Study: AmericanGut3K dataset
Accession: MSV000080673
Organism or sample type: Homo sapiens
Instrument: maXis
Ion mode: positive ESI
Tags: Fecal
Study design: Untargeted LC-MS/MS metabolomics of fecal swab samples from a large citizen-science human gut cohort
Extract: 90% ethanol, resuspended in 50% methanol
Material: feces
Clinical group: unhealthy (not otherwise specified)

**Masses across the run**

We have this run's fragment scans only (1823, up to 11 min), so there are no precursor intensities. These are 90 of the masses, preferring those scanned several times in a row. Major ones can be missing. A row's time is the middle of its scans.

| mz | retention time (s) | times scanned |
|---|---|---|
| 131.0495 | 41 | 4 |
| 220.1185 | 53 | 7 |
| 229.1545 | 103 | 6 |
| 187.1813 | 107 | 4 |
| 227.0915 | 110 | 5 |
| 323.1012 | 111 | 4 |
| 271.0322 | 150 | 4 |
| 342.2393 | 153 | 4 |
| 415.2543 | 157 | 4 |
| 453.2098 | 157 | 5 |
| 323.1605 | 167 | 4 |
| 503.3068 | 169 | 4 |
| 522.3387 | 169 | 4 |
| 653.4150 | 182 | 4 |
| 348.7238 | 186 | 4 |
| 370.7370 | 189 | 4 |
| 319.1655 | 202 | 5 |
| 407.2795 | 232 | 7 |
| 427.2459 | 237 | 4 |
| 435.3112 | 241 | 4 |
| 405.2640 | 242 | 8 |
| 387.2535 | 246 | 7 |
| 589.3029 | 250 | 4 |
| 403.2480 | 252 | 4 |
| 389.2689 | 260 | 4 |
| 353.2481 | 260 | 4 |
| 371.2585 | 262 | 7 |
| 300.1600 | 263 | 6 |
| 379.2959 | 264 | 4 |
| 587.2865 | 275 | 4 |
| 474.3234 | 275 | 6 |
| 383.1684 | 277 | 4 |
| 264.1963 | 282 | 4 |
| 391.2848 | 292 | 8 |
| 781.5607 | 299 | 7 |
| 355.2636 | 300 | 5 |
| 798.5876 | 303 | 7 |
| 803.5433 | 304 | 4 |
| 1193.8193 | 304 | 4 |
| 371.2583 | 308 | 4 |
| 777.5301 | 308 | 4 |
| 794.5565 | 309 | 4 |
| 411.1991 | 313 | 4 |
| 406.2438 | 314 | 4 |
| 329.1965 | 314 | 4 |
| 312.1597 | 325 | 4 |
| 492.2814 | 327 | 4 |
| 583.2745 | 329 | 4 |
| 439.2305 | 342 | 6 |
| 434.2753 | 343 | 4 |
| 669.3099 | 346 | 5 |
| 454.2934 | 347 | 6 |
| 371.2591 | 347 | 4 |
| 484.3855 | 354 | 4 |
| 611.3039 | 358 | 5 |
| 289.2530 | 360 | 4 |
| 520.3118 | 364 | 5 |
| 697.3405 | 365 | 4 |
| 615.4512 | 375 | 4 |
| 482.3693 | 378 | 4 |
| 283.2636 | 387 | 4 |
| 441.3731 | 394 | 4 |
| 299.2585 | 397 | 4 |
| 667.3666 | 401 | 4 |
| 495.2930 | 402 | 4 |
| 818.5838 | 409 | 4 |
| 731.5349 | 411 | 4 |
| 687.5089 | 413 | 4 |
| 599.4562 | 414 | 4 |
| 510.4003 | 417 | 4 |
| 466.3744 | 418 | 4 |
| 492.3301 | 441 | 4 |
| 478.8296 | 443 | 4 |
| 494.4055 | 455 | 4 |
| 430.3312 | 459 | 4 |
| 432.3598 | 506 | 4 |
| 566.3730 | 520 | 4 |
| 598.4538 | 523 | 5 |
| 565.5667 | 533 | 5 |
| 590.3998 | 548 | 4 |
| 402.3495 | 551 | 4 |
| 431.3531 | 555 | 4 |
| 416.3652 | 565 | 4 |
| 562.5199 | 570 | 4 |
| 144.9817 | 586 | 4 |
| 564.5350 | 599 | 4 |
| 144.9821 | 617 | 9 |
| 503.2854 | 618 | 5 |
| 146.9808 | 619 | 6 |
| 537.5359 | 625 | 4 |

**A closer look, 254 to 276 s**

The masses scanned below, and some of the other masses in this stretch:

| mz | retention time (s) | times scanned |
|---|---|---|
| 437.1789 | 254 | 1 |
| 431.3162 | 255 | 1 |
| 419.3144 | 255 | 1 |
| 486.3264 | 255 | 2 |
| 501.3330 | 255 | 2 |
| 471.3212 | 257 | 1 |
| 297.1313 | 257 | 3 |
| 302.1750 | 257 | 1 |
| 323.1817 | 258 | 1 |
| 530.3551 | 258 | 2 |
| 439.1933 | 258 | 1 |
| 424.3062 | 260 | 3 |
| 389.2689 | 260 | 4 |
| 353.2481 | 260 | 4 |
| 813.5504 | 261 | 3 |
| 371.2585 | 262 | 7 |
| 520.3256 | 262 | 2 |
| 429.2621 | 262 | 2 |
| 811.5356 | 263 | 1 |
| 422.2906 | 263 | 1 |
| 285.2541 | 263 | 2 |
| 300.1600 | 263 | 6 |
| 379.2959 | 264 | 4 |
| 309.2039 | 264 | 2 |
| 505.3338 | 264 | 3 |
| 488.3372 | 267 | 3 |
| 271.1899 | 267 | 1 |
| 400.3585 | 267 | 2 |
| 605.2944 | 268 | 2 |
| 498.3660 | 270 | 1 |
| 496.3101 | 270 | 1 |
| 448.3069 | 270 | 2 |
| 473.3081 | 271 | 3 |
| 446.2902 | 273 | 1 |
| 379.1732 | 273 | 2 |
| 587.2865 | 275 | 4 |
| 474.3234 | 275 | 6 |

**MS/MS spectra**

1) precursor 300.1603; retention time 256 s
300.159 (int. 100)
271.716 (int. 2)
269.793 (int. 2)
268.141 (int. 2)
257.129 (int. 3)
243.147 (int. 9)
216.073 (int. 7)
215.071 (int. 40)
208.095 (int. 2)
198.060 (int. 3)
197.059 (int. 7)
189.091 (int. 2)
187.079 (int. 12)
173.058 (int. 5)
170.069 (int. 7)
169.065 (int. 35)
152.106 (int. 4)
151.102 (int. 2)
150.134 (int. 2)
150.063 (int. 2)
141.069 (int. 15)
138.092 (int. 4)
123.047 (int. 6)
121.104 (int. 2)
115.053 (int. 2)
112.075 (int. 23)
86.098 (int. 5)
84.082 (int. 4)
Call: C18H22NO3+; most likely C18H21NO3 as [M+H]+. No structure assigned. A better scan would help confirm this. Estimated probability 0.74.
Annotated peaks:
84.082 C5H10N+
86.098 C5H12N+
112.075 C6H10NO+
138.092 C8H12NO+
152.106 C9H14NO+
169.065 C12H9O+
189.091 C12H13O2+
215.071 C13H11O3+ (loss of C5H11N)
300.159 C18H22NO3+ precursor

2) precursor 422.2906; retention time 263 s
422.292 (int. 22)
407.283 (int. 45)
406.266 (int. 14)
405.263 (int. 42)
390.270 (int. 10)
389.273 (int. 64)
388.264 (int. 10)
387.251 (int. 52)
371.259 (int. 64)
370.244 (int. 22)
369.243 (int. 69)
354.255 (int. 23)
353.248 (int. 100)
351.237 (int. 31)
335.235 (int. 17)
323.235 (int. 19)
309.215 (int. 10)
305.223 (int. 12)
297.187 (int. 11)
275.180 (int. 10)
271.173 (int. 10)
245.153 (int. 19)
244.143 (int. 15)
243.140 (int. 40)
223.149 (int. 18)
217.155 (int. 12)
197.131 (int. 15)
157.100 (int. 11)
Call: Best ion formula, uncertain: C24H40NO5+. A better scan would help confirm this.

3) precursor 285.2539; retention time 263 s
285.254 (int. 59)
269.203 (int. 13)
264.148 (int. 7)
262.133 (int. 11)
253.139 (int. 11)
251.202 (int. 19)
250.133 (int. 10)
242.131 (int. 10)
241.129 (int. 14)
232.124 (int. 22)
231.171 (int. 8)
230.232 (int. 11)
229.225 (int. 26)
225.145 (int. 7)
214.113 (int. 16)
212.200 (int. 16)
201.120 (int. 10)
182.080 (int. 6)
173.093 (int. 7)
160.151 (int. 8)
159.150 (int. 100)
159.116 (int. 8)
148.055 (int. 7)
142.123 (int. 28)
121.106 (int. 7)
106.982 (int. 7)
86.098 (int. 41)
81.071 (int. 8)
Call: Best ion formula, uncertain: C16H33N2O2+.

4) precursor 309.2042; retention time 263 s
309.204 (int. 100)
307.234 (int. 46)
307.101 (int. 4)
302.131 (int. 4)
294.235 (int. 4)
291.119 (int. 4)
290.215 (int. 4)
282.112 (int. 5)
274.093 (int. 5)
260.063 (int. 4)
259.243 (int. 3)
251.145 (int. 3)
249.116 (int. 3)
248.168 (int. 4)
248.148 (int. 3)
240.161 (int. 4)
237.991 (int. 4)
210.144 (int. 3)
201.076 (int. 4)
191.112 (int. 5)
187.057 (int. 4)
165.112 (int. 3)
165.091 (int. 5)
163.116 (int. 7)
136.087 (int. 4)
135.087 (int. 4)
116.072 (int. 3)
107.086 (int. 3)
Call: Best ion formula, uncertain: C16H30NaO4+. Another ion of the same compound would help confirm this.

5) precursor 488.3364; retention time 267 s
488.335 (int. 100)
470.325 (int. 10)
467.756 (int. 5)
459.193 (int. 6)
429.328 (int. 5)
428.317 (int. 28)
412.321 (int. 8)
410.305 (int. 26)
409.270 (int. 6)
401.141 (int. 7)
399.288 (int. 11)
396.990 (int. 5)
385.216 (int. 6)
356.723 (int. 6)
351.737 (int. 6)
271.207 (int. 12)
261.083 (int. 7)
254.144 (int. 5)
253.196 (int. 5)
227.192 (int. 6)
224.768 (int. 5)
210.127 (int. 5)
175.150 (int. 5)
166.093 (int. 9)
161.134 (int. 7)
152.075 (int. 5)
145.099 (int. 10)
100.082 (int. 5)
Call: Neutral losses: C2H4O2 to 428.317. Small ions: 161.134 C12H17+. No confident formula. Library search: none.

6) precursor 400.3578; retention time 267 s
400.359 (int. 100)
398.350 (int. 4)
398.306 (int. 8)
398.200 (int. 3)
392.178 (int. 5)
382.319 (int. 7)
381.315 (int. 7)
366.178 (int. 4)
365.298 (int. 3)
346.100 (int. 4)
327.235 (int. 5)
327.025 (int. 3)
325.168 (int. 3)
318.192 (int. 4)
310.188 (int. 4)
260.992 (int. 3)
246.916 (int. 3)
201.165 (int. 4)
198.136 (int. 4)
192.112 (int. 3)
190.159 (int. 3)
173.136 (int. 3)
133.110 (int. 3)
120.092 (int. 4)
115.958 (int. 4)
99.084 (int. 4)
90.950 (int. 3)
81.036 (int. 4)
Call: The ion is C27H46NO+. A better scan would help confirm this.

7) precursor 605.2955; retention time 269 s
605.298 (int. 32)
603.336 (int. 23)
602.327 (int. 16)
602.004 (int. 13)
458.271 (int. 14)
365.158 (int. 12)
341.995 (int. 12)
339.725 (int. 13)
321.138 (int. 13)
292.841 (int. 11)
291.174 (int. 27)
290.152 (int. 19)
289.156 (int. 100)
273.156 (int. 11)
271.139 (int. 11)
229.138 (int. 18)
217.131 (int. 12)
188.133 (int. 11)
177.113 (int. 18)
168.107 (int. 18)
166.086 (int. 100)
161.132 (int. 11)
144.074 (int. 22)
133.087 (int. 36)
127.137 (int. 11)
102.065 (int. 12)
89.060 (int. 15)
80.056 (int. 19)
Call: C33H41N4O7+; most likely C33H40N4O7 as [M+H]+. No structure assigned. A better scan would help confirm this. Estimated probability 0.79.
Annotated peaks:
166.086 C9H12NO2+
273.156 C11H21N4O4+
289.156 C16H21N2O3+
290.152 C17H22O4+•
321.138 C23H17N2+
365.158 C17H23N3O6+•
458.271 C30H36NO3+
605.298 C33H41N4O7+ precursor

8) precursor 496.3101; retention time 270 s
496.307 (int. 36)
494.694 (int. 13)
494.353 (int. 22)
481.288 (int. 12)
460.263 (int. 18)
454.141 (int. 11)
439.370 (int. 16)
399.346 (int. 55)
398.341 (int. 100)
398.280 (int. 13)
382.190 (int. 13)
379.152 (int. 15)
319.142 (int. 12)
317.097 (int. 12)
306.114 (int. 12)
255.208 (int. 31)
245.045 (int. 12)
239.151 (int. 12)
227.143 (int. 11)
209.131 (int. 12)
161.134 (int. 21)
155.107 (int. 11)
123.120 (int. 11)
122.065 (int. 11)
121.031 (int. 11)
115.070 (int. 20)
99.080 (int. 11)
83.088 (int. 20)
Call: Best ion formula, uncertain: C27H46NO5S+.

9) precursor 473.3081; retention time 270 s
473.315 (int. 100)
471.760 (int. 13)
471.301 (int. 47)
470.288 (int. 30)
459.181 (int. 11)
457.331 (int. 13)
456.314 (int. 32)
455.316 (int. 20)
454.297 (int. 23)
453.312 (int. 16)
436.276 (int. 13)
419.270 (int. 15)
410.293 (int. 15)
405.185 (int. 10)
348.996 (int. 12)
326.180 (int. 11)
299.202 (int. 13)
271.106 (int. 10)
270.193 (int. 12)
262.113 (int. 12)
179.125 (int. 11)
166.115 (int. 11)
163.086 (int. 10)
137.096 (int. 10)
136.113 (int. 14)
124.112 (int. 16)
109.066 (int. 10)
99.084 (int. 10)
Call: Small ions: 137.096 C9H13O+, 136.113 C9H14N+, 124.112 C8H14N+. No confident formula. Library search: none.

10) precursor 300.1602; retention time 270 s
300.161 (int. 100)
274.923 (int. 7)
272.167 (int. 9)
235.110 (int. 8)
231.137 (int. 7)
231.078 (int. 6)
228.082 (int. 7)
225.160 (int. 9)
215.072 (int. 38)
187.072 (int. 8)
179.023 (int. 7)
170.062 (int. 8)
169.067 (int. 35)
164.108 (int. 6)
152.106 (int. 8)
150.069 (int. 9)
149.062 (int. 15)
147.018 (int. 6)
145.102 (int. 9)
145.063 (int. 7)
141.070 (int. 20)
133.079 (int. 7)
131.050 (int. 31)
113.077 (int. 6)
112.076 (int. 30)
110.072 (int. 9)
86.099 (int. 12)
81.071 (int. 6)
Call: The ion is C18H22NO3+. A better scan would help confirm this.

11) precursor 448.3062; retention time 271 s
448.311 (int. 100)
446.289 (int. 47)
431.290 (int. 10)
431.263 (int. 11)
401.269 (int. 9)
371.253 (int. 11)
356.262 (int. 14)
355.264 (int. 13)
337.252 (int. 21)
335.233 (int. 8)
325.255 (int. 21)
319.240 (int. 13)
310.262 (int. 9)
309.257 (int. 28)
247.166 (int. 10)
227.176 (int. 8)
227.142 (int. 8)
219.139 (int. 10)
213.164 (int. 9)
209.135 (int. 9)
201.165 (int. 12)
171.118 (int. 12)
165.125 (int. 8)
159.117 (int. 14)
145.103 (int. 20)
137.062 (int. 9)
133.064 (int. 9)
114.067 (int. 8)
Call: Small ions: 171.118 C13H15+. No confident formula. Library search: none.

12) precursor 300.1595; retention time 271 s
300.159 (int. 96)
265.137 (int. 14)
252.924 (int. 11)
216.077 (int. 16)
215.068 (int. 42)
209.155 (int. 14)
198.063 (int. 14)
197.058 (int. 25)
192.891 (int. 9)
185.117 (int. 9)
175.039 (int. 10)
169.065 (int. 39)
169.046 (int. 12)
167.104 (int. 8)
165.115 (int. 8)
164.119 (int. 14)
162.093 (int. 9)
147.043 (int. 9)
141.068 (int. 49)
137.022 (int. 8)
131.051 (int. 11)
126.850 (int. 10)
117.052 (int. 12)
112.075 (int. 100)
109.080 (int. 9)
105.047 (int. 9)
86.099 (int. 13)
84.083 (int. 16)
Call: The ion is C18H22NO3+.

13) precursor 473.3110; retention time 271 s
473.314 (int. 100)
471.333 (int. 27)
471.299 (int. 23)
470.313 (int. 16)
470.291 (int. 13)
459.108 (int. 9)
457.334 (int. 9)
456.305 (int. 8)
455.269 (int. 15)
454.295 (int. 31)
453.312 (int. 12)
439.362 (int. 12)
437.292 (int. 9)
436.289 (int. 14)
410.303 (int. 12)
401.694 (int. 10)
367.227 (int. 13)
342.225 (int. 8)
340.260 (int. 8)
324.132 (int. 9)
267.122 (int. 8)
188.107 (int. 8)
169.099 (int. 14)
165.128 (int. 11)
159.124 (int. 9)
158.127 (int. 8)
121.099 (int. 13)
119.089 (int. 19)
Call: Neutral losses: 2 H2O to 437.292. Small ions: 165.128 C11H17O+, 159.124 C6H15N4O+. No confident formula. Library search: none.

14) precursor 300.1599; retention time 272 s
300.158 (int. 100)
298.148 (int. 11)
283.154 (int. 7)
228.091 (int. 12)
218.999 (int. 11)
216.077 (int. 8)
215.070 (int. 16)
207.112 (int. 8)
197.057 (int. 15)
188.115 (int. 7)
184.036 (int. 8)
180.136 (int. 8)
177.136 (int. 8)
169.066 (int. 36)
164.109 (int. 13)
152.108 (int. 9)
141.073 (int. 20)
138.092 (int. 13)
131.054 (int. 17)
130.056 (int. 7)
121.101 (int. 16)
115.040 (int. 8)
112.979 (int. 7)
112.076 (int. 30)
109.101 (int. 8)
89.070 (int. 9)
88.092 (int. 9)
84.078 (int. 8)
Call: Small ions: 138.092 C8H12NO+, 121.101 C9H13+, 115.040 C5H7O3+, 112.076 C6H10NO+. No confident formula. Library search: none.

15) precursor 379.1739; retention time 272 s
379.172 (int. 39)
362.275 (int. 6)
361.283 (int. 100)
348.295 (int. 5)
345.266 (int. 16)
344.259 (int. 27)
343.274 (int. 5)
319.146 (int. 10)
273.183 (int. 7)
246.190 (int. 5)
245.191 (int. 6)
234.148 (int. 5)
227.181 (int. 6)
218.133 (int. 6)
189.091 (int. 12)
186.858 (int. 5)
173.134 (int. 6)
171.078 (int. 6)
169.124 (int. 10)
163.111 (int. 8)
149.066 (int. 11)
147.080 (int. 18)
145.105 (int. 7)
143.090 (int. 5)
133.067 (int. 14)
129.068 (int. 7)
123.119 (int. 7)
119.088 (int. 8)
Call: Best ion formula, uncertain: C20H27O7+. A better scan would help confirm this.

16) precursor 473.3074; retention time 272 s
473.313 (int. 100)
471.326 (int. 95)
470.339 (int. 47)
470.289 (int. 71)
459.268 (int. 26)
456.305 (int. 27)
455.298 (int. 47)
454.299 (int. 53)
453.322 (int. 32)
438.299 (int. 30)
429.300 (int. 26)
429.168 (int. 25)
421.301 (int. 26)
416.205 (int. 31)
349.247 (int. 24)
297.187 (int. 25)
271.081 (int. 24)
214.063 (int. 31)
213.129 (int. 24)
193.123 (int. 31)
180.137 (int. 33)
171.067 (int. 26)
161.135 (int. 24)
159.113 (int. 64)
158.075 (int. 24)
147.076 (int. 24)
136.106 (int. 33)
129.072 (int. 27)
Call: Neutral losses: H2O to 455.298. Small ions: 171.067 C9H7N4+, 159.113 C7H15N2O2+. No confident formula. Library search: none.

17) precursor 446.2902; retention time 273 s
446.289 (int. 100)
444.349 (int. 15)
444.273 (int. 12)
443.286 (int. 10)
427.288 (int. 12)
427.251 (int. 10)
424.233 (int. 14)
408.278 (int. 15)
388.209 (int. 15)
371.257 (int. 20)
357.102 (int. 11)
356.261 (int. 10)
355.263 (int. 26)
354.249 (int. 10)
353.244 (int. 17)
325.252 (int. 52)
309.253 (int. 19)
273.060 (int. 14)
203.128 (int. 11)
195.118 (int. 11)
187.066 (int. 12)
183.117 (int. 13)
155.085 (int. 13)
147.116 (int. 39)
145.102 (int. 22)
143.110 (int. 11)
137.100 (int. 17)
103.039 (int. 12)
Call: Best ion formula, uncertain: C26H40NO5+.

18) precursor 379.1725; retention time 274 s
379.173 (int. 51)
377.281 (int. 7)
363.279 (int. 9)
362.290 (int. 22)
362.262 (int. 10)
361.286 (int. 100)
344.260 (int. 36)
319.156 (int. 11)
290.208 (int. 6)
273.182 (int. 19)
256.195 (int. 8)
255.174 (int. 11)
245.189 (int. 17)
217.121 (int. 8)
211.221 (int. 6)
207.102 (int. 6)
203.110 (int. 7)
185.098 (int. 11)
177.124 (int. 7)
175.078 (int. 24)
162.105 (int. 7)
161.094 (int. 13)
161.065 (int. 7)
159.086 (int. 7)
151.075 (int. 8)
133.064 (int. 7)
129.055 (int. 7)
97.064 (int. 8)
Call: Best ion formula, uncertain: C18H28NaO7+. A better scan would help confirm this.

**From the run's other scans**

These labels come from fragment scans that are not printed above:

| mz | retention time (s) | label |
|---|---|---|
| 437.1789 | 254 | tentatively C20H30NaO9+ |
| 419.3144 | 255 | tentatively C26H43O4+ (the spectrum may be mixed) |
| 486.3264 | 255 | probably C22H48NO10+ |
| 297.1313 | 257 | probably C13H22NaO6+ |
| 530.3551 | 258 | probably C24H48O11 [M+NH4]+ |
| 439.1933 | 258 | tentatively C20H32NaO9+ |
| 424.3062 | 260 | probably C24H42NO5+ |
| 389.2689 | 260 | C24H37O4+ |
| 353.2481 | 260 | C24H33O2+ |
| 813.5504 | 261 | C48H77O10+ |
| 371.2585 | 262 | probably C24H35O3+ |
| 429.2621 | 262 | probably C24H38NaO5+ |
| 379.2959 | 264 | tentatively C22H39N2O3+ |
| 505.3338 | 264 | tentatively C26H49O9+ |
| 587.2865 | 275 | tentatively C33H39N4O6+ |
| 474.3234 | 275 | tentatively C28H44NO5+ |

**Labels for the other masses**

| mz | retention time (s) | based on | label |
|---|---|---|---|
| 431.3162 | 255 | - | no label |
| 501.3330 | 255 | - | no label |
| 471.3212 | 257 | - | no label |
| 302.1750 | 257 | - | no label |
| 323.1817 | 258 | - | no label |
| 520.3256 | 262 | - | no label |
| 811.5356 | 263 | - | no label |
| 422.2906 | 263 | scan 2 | tentatively C24H40NO5+ |
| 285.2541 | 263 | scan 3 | tentatively C16H33N2O2+ |
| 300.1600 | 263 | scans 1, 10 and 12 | probably C18H21NO3 [M+H]+ |
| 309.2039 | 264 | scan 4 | tentatively C16H30NaO4+ |
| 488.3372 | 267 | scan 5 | no label |
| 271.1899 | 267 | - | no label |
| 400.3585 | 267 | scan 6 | probably C27H46NO+ |
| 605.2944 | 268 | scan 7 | probably C33H40N4O7 [M+H]+ |
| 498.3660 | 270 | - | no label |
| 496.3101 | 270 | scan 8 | tentatively C27H46NO5S+ |
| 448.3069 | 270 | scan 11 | no label |
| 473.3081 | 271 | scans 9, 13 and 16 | no label |
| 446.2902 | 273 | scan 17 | tentatively C26H40NO5+ |
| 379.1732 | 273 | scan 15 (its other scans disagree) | tentatively C20H27O7+ |